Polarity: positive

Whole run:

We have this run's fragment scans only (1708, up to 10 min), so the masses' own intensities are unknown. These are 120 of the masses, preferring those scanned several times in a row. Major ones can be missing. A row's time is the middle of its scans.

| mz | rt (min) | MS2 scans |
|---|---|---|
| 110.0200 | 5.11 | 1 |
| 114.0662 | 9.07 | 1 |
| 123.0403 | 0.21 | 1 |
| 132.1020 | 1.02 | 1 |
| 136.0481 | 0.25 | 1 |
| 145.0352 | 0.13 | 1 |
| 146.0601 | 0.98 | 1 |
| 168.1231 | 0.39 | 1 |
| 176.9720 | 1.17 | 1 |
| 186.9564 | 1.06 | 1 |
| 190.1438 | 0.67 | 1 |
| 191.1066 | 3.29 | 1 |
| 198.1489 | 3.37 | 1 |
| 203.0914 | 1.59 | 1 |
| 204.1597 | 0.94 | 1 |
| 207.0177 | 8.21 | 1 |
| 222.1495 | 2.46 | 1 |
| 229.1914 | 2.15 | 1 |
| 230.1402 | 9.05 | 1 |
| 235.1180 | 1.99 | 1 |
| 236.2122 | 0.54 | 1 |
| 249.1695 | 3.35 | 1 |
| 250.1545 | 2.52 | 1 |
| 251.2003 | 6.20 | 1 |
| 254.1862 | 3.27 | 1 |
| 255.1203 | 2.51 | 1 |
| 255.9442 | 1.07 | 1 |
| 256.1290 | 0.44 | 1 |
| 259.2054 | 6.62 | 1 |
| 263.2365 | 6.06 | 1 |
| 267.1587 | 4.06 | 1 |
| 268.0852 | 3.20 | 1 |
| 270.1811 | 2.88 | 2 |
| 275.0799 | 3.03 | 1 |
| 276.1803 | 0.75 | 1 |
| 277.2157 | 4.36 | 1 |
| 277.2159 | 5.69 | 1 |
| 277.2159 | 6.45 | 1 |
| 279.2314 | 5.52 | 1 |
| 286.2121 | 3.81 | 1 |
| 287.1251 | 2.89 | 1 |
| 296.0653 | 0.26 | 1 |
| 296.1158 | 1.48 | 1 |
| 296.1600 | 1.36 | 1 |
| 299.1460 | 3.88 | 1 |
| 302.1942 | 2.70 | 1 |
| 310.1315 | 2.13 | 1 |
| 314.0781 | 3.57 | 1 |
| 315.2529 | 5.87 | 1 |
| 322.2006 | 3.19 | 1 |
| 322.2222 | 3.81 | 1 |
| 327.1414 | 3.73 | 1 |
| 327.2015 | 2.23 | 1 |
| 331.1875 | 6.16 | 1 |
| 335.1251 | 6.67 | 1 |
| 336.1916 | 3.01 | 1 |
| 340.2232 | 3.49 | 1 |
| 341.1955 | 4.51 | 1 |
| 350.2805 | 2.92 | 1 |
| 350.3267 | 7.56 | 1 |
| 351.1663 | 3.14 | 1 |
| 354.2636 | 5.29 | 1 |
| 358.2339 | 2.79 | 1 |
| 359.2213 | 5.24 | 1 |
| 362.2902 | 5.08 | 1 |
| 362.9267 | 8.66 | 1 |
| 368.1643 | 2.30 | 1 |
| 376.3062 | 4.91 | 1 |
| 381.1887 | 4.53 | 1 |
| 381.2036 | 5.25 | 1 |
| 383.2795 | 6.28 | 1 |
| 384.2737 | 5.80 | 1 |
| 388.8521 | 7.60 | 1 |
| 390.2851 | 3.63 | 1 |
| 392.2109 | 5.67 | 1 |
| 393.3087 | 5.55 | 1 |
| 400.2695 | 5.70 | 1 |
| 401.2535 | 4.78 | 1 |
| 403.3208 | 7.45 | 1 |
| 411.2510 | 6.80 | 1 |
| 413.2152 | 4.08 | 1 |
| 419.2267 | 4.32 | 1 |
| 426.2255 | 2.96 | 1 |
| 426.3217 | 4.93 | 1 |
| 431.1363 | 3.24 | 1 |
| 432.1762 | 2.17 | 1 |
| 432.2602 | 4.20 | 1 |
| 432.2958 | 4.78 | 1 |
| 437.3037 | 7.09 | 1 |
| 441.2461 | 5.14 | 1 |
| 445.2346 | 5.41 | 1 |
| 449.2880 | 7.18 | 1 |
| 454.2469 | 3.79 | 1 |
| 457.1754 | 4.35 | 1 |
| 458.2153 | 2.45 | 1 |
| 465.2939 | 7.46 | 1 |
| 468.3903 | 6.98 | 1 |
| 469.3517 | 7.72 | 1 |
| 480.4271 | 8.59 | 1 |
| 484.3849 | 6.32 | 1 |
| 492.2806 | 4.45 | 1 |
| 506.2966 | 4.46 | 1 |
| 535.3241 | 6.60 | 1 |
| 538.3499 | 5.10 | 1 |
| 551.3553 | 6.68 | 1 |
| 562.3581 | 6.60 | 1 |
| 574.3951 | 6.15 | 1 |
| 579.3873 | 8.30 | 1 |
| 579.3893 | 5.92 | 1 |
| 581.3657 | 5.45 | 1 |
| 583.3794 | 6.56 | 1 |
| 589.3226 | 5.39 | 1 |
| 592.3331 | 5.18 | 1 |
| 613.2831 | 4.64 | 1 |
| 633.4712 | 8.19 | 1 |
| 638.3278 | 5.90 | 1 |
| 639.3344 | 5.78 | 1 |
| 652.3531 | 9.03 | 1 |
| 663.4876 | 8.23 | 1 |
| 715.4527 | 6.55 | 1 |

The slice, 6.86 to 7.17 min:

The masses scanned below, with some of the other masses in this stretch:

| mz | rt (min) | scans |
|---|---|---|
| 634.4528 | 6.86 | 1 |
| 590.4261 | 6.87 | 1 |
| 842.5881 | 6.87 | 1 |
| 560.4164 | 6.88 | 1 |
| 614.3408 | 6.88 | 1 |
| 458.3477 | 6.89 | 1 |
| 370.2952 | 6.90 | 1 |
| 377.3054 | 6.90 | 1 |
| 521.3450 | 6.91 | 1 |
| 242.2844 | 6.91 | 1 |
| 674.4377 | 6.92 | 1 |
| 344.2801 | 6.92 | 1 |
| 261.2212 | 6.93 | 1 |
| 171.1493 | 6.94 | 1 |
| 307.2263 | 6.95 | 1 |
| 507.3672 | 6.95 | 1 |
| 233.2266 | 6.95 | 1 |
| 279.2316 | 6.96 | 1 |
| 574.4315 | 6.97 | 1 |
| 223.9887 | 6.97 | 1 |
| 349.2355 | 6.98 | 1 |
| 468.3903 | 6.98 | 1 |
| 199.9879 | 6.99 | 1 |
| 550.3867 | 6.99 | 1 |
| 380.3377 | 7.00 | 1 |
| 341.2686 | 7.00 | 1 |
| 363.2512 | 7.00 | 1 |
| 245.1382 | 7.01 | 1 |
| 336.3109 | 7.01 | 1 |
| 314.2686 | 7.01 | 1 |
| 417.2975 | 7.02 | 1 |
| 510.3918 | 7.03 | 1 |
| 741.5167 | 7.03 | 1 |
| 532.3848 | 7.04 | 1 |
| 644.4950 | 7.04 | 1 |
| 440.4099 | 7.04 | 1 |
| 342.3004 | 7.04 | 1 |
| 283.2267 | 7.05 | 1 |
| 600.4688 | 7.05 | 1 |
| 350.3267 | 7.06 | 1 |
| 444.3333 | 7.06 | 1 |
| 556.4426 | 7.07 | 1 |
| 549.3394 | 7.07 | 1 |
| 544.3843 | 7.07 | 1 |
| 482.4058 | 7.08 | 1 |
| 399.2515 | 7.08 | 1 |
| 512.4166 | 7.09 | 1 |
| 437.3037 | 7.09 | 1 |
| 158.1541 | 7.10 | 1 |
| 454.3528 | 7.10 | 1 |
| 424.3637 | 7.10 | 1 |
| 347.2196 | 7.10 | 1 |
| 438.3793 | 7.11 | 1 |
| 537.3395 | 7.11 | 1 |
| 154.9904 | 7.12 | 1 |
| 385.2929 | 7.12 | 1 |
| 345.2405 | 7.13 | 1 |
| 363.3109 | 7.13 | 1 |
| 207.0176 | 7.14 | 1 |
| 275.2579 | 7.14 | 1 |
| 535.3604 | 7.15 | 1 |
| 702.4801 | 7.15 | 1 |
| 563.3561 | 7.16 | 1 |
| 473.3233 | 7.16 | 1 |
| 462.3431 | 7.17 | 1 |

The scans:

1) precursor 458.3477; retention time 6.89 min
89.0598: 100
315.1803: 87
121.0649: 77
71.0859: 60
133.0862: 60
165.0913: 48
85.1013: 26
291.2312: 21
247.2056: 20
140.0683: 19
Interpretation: C25H48NO6+; most likely C25H44O6 as [M+NH4]+. No structure assigned. (p = 0.98). Class: Benzene and substituted derivatives.
Chance of each structure for C25H44O6 [M+NH4]+:
CCCCCCC(C)(C)c1ccc(OCCOCCOCCOCCOCCO)cc1 28%
CCCCCCCCCc1ccc(OCCOCCOCCOCCOCCO)cc1 14%
none of these 58%
Peak formulas, by exact mass:
71.0859: C5H11+
85.1013: C6H13+
121.0649: C8H9O+
165.0913: C10H13O2+
247.2056: C17H27O+
315.1803: C16H27O6+

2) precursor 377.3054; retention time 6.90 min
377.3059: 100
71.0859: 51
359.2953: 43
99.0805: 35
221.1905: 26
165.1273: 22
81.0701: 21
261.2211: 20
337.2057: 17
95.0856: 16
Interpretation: Composition C24H41O3+; not identified further. (p = 0.96).
Peak formulas, by exact mass:
71.0859: C5H11+
81.0701: C6H9+
95.0856: C7H11+
99.0805: C6H11O+
165.1273: C11H17O+
221.1905: C15H25O+
261.2211: C18H29O+
359.2953: C24H39O2+ (H2O lost)
377.3059: C24H41O3+ (precursor)

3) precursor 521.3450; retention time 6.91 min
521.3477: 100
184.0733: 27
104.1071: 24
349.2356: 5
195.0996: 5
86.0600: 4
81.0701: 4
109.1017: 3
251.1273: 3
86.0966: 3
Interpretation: Low-mass fragments fit 109.1017 C8H13+, 104.1071 C5H14NO+, 86.0966 C5H12N+, 86.0600 C4H8NO+, 81.0701 C6H9+.

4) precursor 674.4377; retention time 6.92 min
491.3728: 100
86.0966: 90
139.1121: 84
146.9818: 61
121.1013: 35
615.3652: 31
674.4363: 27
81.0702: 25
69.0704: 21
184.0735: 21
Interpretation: Tentative composition C35H65NO9P+.
Peak formulas, by exact mass:
69.0704: C5H9+
81.0702: C6H9+
86.0966: C5H12N+
121.1013: C9H13+
139.1121: C9H15O+
184.0735: C5H15NO4P+
491.3728: C30H51O5+
615.3652: C32H56O9P+ (C3H9N lost)
674.4363: C35H65NO9P+ (precursor)

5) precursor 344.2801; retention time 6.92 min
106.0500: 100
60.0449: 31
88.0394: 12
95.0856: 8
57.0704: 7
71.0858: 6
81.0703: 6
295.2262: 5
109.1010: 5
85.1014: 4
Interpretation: [M+H]+, C19H37NO4, CCCCCCCCCCCCCCCC(=O)NC(CO)C(=O)O, Ser-C16:0 [level 2] Chain, branch and double-bond positions are not determined.
Peak formulas, by exact mass:
57.0704: C4H9+
60.0449: C2H6NO+
71.0858: C5H11+
81.0703: C6H9+
85.1014: C6H13+
88.0394: C3H6NO2+
95.0856: C7H11+
106.0500: C3H8NO3+
109.1010: C8H13+

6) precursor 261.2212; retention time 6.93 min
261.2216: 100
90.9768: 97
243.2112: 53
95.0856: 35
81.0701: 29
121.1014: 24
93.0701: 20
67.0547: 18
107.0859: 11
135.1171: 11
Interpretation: Composition C18H29O+; not identified further. (p = 1.00).
Peak formulas, by exact mass:
67.0547: C5H7+
81.0701: C6H9+
93.0701: C7H9+
95.0856: C7H11+
107.0859: C8H11+
121.1014: C9H13+
135.1171: C10H15+
243.2112: C18H27+ (H2O lost)
261.2216: C18H29O+ (precursor)

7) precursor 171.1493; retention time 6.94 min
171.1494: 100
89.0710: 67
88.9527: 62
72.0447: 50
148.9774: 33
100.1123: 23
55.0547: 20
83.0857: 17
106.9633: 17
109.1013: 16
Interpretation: C9H19N2O+; most likely C9H18N2O as [M+H]+. No structure assigned. (p = 0.87).
Chance of each structure for C9H18N2O [M+H]+:
3-Cyclohexyl-1,1-dimethylurea, CN(C)C(=O)NC1CCCCC1 32%
1-Cyclohexyl-3-ethylurea, CCNC(=O)NC1CCCCC1 4%
none of these 64%
Peak formulas, by exact mass:
55.0547: C4H7+
72.0447: C3H6NO+ (C6H13N lost)
83.0857: C6H11+ (C3H8N2O lost)
89.0710: C3H9N2O+ (C6H10 lost)
100.1123: C6H14N+ (C3H5NO lost)
109.1013: C8H13+ (CH6N2O lost)
171.1494: C9H19N2O+ (precursor)

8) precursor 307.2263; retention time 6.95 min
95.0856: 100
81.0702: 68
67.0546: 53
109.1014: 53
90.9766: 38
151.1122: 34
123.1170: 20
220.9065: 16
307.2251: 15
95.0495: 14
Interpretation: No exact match. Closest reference: FA 18:2;O methyl ester ([M+H-H2O]+ 293.2475), shifted by +13.9793 (+O -H2). That gives C19H31O3+. Likely change: CH2 oxidized to a carbonyl. The link is tentative.
Peak formulas, by exact mass:
67.0546: C5H7+
81.0702: C6H9+
95.0495: C6H7O+
95.0856: C7H11+
109.1014: C8H13+
123.1170: C9H15+
151.1122: C10H15O+
307.2251: C19H31O3+ (precursor)

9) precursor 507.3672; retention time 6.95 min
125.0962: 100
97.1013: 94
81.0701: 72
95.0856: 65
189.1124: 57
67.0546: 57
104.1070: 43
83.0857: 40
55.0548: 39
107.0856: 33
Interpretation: Tentative composition C30H51O6+.
Peak formulas, by exact mass:
55.0548: C4H7+
67.0546: C5H7+
81.0701: C6H9+
83.0857: C6H11+
95.0856: C7H11+
97.1013: C7H13+
107.0856: C8H11+
125.0962: C8H13O+
189.1124: C9H17O4+

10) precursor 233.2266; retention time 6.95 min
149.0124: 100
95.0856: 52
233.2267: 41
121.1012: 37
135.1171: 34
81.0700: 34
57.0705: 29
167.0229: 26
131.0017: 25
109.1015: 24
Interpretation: Tentative composition C17H29+. (p = 0.76).
Peak formulas, by exact mass:
57.0705: C4H9+
81.0700: C6H9+
95.0856: C7H11+
109.1015: C8H13+
121.1012: C9H13+
135.1171: C10H15+ (C7H14 lost)
233.2267: C17H29+ (precursor)

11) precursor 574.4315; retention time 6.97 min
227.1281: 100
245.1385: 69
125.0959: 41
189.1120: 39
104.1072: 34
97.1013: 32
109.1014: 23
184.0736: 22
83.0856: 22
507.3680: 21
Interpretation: Tentative composition C31H60NO8+. (p = 0.57).
Peak formulas, by exact mass:
83.0856: C6H11+
97.1013: C7H13+
109.1014: C8H13+
125.0959: C8H13O+
189.1120: C9H17O4+
227.1281: C12H19O4+
245.1385: C12H21O5+
507.3680: C30H51O6+

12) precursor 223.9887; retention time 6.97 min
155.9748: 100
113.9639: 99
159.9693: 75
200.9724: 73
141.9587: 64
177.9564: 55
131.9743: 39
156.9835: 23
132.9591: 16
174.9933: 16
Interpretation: Likely inorganic or metal-containing ion. (p = 0.80)

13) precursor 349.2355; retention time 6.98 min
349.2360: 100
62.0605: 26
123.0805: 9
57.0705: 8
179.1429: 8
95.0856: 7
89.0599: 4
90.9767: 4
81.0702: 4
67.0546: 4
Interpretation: Tentative composition C19H34NaO4+. This ion alone may not settle the call. (p = 0.72).
Peak formulas, by exact mass:
57.0705: C4H9+
67.0546: C5H7+
81.0702: C6H9+
95.0856: C7H11+
123.0805: C8H11O+
179.1429: C12H19O+
349.2360: C19H34NaO4+ (precursor)

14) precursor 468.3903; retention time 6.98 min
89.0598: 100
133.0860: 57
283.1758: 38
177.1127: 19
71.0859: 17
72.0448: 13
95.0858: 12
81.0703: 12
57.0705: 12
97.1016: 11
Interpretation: C24H54NO7+; most likely C24H50O7 as [M+NH4]+. No structure assigned. (p = 0.86). Class: Organooxygen compounds.
Chance of each structure for C24H50O7 [M+NH4]+:
Hexaethylene glycol monododecyl ether, CCCCCCCCCCCCOCCOCCOCCOCCOCCOCCO 15%
CCCCCCCCCCC(C)OCCOCCOCCOCCOCCOCCO (in silico) 5%
CCCCCCCC(CCCC)OCCOCCOCCOCCOCCOCCO 4%
none of these 76%
Peak formulas, by exact mass:
57.0705: C4H9+
71.0859: C5H11+
81.0703: C6H9+
95.0858: C7H11+
97.1016: C7H13+
283.1758: C12H27O7+

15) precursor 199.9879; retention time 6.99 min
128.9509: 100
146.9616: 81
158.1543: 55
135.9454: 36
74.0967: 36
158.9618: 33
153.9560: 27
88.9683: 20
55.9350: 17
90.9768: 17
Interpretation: Likely inorganic or metal-containing ion. (p = 0.80)

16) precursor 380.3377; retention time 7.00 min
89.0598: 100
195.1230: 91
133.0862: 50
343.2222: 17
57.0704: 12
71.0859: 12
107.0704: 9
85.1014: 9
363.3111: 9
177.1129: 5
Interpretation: [M+NH4]+ of C20H42O5; a weak lead is 3,6,9,12-Tetraoxatetracosan-1-ol, CCCCCCCCCCCCOCCOCCOCCOCCO or something close to it. (p = 0.67). Class: Organooxygen compounds.
Peak formulas, by exact mass:
57.0704: C4H9+
71.0859: C5H11+
85.1014: C6H13+
107.0704: C4H11O3+
195.1230: C8H19O5+
363.3111: C20H43O5+ (NH3 lost)

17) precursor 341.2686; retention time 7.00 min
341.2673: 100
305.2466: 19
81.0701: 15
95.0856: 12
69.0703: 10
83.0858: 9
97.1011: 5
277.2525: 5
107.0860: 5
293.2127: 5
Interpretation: C20H37O4+; most likely C20H36O4 as [M+H]+. No structure assigned. (p = 0.70).
Peak formulas, by exact mass:
69.0703: C5H9+
81.0701: C6H9+
83.0858: C6H11+
95.0856: C7H11+
97.1011: C7H13+
107.0860: C8H11+
277.2525: C19H33O+ (CH2O2 + H2O lost)
293.2127: C18H29O3+
305.2466: C20H33O2+ (2 H2O lost)
341.2673: C20H37O4+ (precursor)

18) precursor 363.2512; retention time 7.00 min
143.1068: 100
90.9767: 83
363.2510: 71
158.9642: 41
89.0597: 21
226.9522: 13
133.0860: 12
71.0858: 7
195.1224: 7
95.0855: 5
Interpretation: Appears at about the same time as scan 17, and together they fit one molecule, C20H36O4, as [M+H]+ there and [M+Na]+ here. That would make the ion C20H36NaO4+.

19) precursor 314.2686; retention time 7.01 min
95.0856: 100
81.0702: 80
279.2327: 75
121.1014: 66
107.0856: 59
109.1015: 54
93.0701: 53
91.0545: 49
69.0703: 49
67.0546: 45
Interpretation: Composition C18H36NO3+; not identified further. (p = 1.00).
Peak formulas, by exact mass:
67.0546: C5H7+
69.0703: C5H9+
81.0702: C6H9+
91.0545: C7H7+
93.0701: C7H9+
95.0856: C7H11+
107.0856: C8H11+
109.1015: C8H13+
121.1014: C9H13+
279.2327: C18H31O2+ (H2O + NH3 lost)

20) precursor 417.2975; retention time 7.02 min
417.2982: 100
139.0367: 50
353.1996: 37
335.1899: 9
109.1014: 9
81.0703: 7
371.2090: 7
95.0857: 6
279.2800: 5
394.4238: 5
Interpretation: Tentative composition C26H41O4+. A better scan would help confirm this.

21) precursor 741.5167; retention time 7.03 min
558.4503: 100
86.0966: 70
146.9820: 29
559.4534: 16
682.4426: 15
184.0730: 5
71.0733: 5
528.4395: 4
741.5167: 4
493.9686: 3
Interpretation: Neutral losses: C3H9N to 682.4426. Low-mass fragments fit 86.0966 C5H12N+.

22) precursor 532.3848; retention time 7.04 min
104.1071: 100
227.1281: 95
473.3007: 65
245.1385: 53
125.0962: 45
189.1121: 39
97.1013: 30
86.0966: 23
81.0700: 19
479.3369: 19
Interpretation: Composition C28H54NO8+; not identified further. (p = 1.00).
Peak formulas, by exact mass:
81.0700: C6H9+
97.1013: C7H13+
125.0962: C8H13O+
189.1121: C9H17O4+
227.1281: C12H19O4+
245.1385: C12H21O5+
479.3369: C28H47O6+ (2 H2O + NH3 lost)

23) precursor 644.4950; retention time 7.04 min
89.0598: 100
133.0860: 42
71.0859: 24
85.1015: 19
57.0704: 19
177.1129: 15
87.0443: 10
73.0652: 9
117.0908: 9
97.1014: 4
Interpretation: C32H70NO11+; most likely C32H66O11 as [M+NH4]+. No structure assigned. (p = 0.98). Class: Organooxygen compounds.
Chance of each structure for C32H66O11 [M+NH4]+:
CCCCCCCCCCCCOCCOCCOCCOCCOCCOCCOCCOCCOCCOCCO 53%
none of these 47%
Peak formulas, by exact mass:
57.0704: C4H9+
71.0859: C5H11+
73.0652: C4H9O+
85.1015: C6H13+
87.0443: C4H7O2+
89.0598: C4H9O2+
117.0908: C6H13O2+
133.0860: C6H13O3+
177.1129: C8H17O4+

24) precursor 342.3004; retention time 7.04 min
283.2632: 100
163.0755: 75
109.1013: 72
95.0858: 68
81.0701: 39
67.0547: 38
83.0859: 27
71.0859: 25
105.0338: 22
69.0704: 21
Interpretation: Composition C20H40NO3+; not identified further. (p = 0.99).
Peak formulas, by exact mass:
67.0547: C5H7+
69.0704: C5H9+
71.0859: C5H11+
81.0701: C6H9+
83.0859: C6H11+
95.0858: C7H11+
105.0338: C7H5O+
109.1013: C8H13+
283.2632: C18H35O2+ (C2H5NO lost)

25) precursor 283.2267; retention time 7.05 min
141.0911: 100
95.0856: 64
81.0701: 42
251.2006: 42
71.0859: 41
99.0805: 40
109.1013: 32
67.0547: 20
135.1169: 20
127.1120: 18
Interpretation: Composition C17H31O3+; not identified further. (p = 0.98).
Peak formulas, by exact mass:
67.0547: C5H7+
71.0859: C5H11+
81.0701: C6H9+
95.0856: C7H11+
99.0805: C6H11O+
109.1013: C8H13+
127.1120: C8H15O+
135.1169: C10H15+
141.0911: C8H13O2+
251.2006: C16H27O2+ (CH4O lost)

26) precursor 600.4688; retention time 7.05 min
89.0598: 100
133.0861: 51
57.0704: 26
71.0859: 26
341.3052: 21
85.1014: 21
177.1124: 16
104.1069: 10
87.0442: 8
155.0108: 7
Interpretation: Composition C30H66NO10+; not identified further. (p = 1.00). Class: Organooxygen compounds.
Peak formulas, by exact mass:
57.0704: C4H9+
71.0859: C5H11+
85.1014: C6H13+
87.0442: C4H7O2+
89.0598: C4H9O2+
133.0861: C6H13O3+
177.1124: C8H17O4+

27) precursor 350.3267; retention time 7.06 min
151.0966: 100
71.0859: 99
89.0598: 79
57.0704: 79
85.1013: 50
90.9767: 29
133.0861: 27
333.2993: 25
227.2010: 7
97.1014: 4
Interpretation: [M+NH4]+ of C19H40O4; a weak lead is 2-[2-(2-tridecoxyethoxy)ethoxy]ethanol, CCCCCCCCCCCCCOCCOCCOCCO or something close to it. (p = 0.52). Class: Organooxygen compounds.
Chance of each structure for C19H40O4 [M+NH4]+:
2-[2-(2-tridecoxyethoxy)ethoxy]ethanol, CCCCCCCCCCCCCOCCOCCOCCO 38%
2-[2-[2-(11-methyldodecoxy)ethoxy]ethoxy]ethanol, CC(C)CCCCCCCCCCOCCOCCOCCO 7%
none of these 55%
Peak formulas, by exact mass:
57.0704: C4H9+
71.0859: C5H11+
85.1013: C6H13+
97.1014: C7H13+
151.0966: C6H15O4+
333.2993: C19H41O4+ (NH3 lost)

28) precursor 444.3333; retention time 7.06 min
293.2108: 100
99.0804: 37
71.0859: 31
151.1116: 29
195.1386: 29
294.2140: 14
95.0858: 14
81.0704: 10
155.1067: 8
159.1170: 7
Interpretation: Low-mass fragments fit 159.1170 C12H15+, 95.0858 C7H11+, 81.0704 C6H9+, 71.0859 C5H11+.

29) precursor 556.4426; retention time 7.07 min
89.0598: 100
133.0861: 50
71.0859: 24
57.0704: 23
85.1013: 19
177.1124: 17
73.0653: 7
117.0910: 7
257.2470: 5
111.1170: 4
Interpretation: [M+NH4]+ of C28H58O9; probably Octaethylene glycol monododecyl ether, CCCCCCCCCCCCOCCOCCOCCOCCOCCOCCOCCOCCO or a near isomer. (p = 0.74). Class: Organooxygen compounds.
Peak formulas, by exact mass:
57.0704: C4H9+
71.0859: C5H11+
73.0653: C4H9O+
85.1013: C6H13+
89.0598: C4H9O2+
111.1170: C8H15+
117.0910: C6H13O2+
133.0861: C6H13O3+
177.1124: C8H17O4+
257.2470: C16H33O2+

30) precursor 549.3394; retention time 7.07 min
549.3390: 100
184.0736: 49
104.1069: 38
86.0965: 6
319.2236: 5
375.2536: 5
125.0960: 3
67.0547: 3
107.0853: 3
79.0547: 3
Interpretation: Low-mass fragments fit 107.0853 C8H11+, 104.1069 C5H14NO+, 86.0965 C5H12N+, 79.0547 C6H7+, 67.0547 C5H7+.

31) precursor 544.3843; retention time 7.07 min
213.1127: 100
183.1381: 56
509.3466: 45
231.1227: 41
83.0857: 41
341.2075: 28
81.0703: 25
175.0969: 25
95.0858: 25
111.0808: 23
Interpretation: Tentative composition C29H54NO8+. (p = 0.82).
Peak formulas, by exact mass:
81.0703: C6H9+
83.0857: C6H11+
95.0858: C7H11+
111.0808: C7H11O+
175.0969: C8H15O4+
183.1381: C11H19O2+
213.1127: C11H17O4+
231.1227: C11H19O5+
509.3466: C29H49O7+ (H2O + NH3 lost)

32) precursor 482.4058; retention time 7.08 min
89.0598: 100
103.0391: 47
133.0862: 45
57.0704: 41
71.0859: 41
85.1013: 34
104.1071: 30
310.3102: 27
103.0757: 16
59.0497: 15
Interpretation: Composition C25H56NO7+; not identified further. (p = 0.93). Class: Organooxygen compounds. A better scan would help confirm this.
Peak formulas, by exact mass:
57.0704: C4H9+
59.0497: C3H7O+
71.0859: C5H11+
85.1013: C6H13+
103.0391: C4H7O3+
103.0757: C5H11O2+

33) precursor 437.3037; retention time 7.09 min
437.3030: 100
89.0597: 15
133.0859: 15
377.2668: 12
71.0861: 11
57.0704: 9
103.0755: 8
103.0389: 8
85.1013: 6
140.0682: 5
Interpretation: Low-mass fragments fit 103.0755 C5H11O2+, 103.0389 C4H7O3+, 89.0597 C4H9O2+, 85.1013 C6H13+, 71.0861 C5H11+, 57.0704 C4H9+.

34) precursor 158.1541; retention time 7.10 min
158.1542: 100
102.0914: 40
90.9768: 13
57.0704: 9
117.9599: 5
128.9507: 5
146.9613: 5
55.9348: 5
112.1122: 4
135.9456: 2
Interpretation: C9H20NO+; most likely C9H19NO as [M+H]+. No structure assigned. (p = 0.86).
Peak formulas, by exact mass:
57.0704: C4H9+
102.0914: C5H12NO+ (C4H8 lost)
112.1122: C7H14N+ (C2H6O lost)
158.1542: C9H20NO+ (precursor)

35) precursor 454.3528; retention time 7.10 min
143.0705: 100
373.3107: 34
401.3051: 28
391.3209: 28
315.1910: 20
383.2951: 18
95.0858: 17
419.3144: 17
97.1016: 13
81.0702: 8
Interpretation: C26H48NO5+; most likely C26H44O5 as [M+NH4]+. No structure assigned. (p = 0.90).
Chance of each structure for C26H44O5 [M+NH4]+:
CCCCCCCCC=CCCCCCCCC=C1CC(CO)(COC(C)=O)OC1=O 7%
stolonic acid B, CCCCC=CC=CCCCCCCCCC1CCC(C2CCC(CC(=O)O)OO2)O1 7%
none of these 86%
Peak formulas, by exact mass:
81.0702: C6H9+
95.0858: C7H11+
97.1016: C7H13+
143.0705: C7H11O3+
373.3107: C25H41O2+
383.2951: C26H39O2+
391.3209: C25H43O3+ (CH5NO2 lost)
401.3051: C26H41O3+ (2 H2O + NH3 lost)
419.3144: C26H43O4+ (H2O + NH3 lost)

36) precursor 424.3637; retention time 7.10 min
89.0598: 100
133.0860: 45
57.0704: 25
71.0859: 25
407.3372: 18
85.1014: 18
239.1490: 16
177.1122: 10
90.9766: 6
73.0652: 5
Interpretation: [M+NH4]+ of C22H46O6: Laureth-5, CCCCCCCCCCCCOCCOCCOCCOCCOCCO, or an isomer much like it. (p = 0.94). Class: Organooxygen compounds.
Chance of each structure for C22H46O6 [M+NH4]+:
Laureth-5, CCCCCCCCCCCCOCCOCCOCCOCCOCCO 35%
CCCCCC(C)CCCCCOCCOCCOCCOCCOCCO 7%
CCCCCCCCC(C)CCOCCOCCOCCOCCOCCO 6%
CCCCCCC(C)CCCCOCCOCCOCCOCCOCCO 3%
none of these 49%
Peak formulas, by exact mass:
57.0704: C4H9+
71.0859: C5H11+
73.0652: C4H9O+
85.1014: C6H13+
239.1490: C10H23O6+
407.3372: C22H47O6+ (NH3 lost)

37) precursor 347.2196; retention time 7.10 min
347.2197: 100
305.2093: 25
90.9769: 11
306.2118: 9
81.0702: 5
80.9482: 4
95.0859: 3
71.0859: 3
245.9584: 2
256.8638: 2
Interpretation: Tentative composition C19H32NaO4+. This ion alone may not settle the call. (p = 0.57).
Peak formulas, by exact mass:
71.0859: C5H11+
81.0702: C6H9+
95.0859: C7H11+
305.2093: C17H30NaO3+ (C2H2O lost)
347.2197: C19H32NaO4+ (precursor)

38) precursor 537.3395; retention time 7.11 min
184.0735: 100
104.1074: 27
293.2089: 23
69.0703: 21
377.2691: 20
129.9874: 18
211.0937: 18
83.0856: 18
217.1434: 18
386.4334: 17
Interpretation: Low-mass fragments fit 104.1074 C5H14NO+, 83.0856 C6H11+, 69.0703 C5H9+.

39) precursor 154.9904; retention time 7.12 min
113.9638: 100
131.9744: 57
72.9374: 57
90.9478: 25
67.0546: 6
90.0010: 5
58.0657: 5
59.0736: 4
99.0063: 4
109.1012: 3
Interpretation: Likely inorganic or metal-containing ion. (p = 0.80)

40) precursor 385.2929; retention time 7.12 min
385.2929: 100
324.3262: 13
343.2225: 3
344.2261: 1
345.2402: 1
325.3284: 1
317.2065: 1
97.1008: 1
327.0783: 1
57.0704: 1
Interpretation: Composition C20H42NaO5+; not identified further. This ion alone may not settle the call.

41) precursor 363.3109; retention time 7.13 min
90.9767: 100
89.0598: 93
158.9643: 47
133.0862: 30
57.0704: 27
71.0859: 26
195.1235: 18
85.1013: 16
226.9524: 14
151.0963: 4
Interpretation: [M+H]+ of C20H42O5; a weak lead is 3,6,9,12-Tetraoxatetracosan-1-ol, CCCCCCCCCCCCOCCOCCOCCOCCO or something close to it. (p = 0.60). Class: Organooxygen compounds.
Peak formulas, by exact mass:
57.0704: C4H9+
71.0859: C5H11+
85.1013: C6H13+
195.1235: C8H19O5+

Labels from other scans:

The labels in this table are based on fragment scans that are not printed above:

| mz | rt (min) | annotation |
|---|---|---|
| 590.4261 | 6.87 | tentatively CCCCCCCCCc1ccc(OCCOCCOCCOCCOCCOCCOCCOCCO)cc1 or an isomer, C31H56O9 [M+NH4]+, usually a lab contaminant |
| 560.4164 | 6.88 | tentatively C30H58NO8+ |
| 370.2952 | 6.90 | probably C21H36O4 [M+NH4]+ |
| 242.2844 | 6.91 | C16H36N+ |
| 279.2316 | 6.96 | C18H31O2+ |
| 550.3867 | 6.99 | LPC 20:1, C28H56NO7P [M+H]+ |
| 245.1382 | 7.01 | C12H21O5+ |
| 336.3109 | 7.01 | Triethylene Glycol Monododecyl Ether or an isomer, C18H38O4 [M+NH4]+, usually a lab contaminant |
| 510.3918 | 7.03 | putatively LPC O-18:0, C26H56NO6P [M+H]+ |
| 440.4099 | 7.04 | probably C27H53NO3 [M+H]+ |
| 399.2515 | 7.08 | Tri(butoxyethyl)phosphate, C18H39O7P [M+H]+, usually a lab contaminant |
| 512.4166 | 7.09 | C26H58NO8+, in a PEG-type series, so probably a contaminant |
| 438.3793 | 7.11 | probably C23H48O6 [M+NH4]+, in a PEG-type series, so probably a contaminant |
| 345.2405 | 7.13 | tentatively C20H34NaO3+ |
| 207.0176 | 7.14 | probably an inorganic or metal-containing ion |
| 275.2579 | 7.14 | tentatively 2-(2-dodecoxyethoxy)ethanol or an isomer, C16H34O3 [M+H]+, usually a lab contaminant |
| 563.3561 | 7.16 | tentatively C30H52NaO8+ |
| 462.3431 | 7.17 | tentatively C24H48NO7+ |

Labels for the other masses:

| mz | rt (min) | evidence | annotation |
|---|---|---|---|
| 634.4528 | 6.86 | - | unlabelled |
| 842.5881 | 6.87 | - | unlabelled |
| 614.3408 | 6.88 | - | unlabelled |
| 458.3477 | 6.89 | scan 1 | probably C25H44O6 [M+NH4]+ |
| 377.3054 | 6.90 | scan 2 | C24H41O3+ |
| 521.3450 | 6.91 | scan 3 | unlabelled |
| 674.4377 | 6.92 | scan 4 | tentatively C35H65NO9P+ |
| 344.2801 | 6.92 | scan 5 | putatively Ser-C16:0 or an isomer, C19H37NO4 [M+H]+ |
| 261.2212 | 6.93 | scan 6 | C18H29O+ |
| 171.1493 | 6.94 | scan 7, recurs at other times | probably C9H18N2O [M+H]+ (perhaps background, or a peak's tail) |
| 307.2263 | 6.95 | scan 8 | C19H31O3+ |
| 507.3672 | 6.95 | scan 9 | tentatively C30H51O6+ |
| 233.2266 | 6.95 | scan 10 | tentatively C17H29+ |
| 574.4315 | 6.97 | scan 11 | tentatively C31H60NO8+ |
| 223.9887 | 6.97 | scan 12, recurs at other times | probably an inorganic or metal-containing ion (perhaps background, or a peak's tail) |
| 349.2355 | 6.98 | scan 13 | tentatively C19H34NaO4+ |
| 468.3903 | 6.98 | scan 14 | probably C24H50O7 [M+NH4]+, in a PEG-type series, so probably a contaminant |
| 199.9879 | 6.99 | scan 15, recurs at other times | probably an inorganic or metal-containing ion (perhaps background, or a peak's tail) |
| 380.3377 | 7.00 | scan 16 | tentatively 3,6,9,12-Tetraoxatetracosan-1-ol or an isomer, C20H42O5 [M+NH4]+, usually a lab contaminant |
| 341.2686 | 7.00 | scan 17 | probably C20H36O4 [M+H]+ |
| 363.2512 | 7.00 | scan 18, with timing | probably [M+Na]+ of the molecule that gives 341.2686 (C20H36O4) |
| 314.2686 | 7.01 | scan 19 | C18H36NO3+ |
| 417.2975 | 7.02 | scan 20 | tentatively C26H41O4+ |
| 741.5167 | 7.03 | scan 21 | unlabelled |
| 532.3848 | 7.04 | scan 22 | C28H54NO8+ |
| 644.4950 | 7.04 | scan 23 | probably C32H66O11 [M+NH4]+, in a PEG-type series, so probably a contaminant |
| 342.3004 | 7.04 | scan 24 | C20H40NO3+ |
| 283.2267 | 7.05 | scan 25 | C17H31O3+ |
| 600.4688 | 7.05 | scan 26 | C30H66NO10+, in a PEG-type series, so probably a contaminant |
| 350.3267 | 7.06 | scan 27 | tentatively 2-[2-(2-tridecoxyethoxy)ethoxy]ethanol or an isomer, C19H40O4 [M+NH4]+, usually a lab contaminant |
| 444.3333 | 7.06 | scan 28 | unlabelled |
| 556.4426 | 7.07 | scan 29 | likely Octaethylene glycol monododecyl ether or an isomer, C28H58O9 [M+NH4]+, usually a lab contaminant |
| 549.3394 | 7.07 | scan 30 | unlabelled |
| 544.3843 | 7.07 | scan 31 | tentatively C29H54NO8+ |
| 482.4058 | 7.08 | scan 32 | probably C25H56NO7+, in a PEG-type series, so probably a contaminant |
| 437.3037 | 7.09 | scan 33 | unlabelled |
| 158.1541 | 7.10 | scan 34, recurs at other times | probably C9H19NO [M+H]+ (perhaps background, or a peak's tail) |
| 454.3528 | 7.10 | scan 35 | probably C26H44O5 [M+NH4]+ |
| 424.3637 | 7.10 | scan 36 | Laureth-5 or an isomer, C22H46O6 [M+NH4]+, usually a lab contaminant |
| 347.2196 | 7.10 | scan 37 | tentatively C19H32NaO4+ |
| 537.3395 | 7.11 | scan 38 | unlabelled |
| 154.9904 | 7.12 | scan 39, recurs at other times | probably an inorganic or metal-containing ion (perhaps background, or a peak's tail) |
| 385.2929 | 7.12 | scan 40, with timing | probably [M+Na]+ of the molecule that gives 363.3109 (tentatively 3,6,9,12-Tetraoxatetracosan-1-ol or an isomer), usually a lab contaminant |
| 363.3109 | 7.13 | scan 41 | tentatively 3,6,9,12-Tetraoxatetracosan-1-ol or an isomer, C20H42O5 [M+H]+, usually a lab contaminant |
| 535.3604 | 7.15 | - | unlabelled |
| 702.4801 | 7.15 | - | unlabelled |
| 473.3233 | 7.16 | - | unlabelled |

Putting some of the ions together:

- At 7.00 min, 2 masses probably come from one molecule, C20H36O4: 341.2686 [M+H]+ and 363.2512 [M+Na]+.
- At 7.13 min, 2 masses probably come from one molecule, tentatively 3,6,9,12-Tetraoxatetracosan-1-ol or an isomer (C20H42O5), usually a lab contaminant: 363.3109 [M+H]+ and 385.2929 [M+Na]+.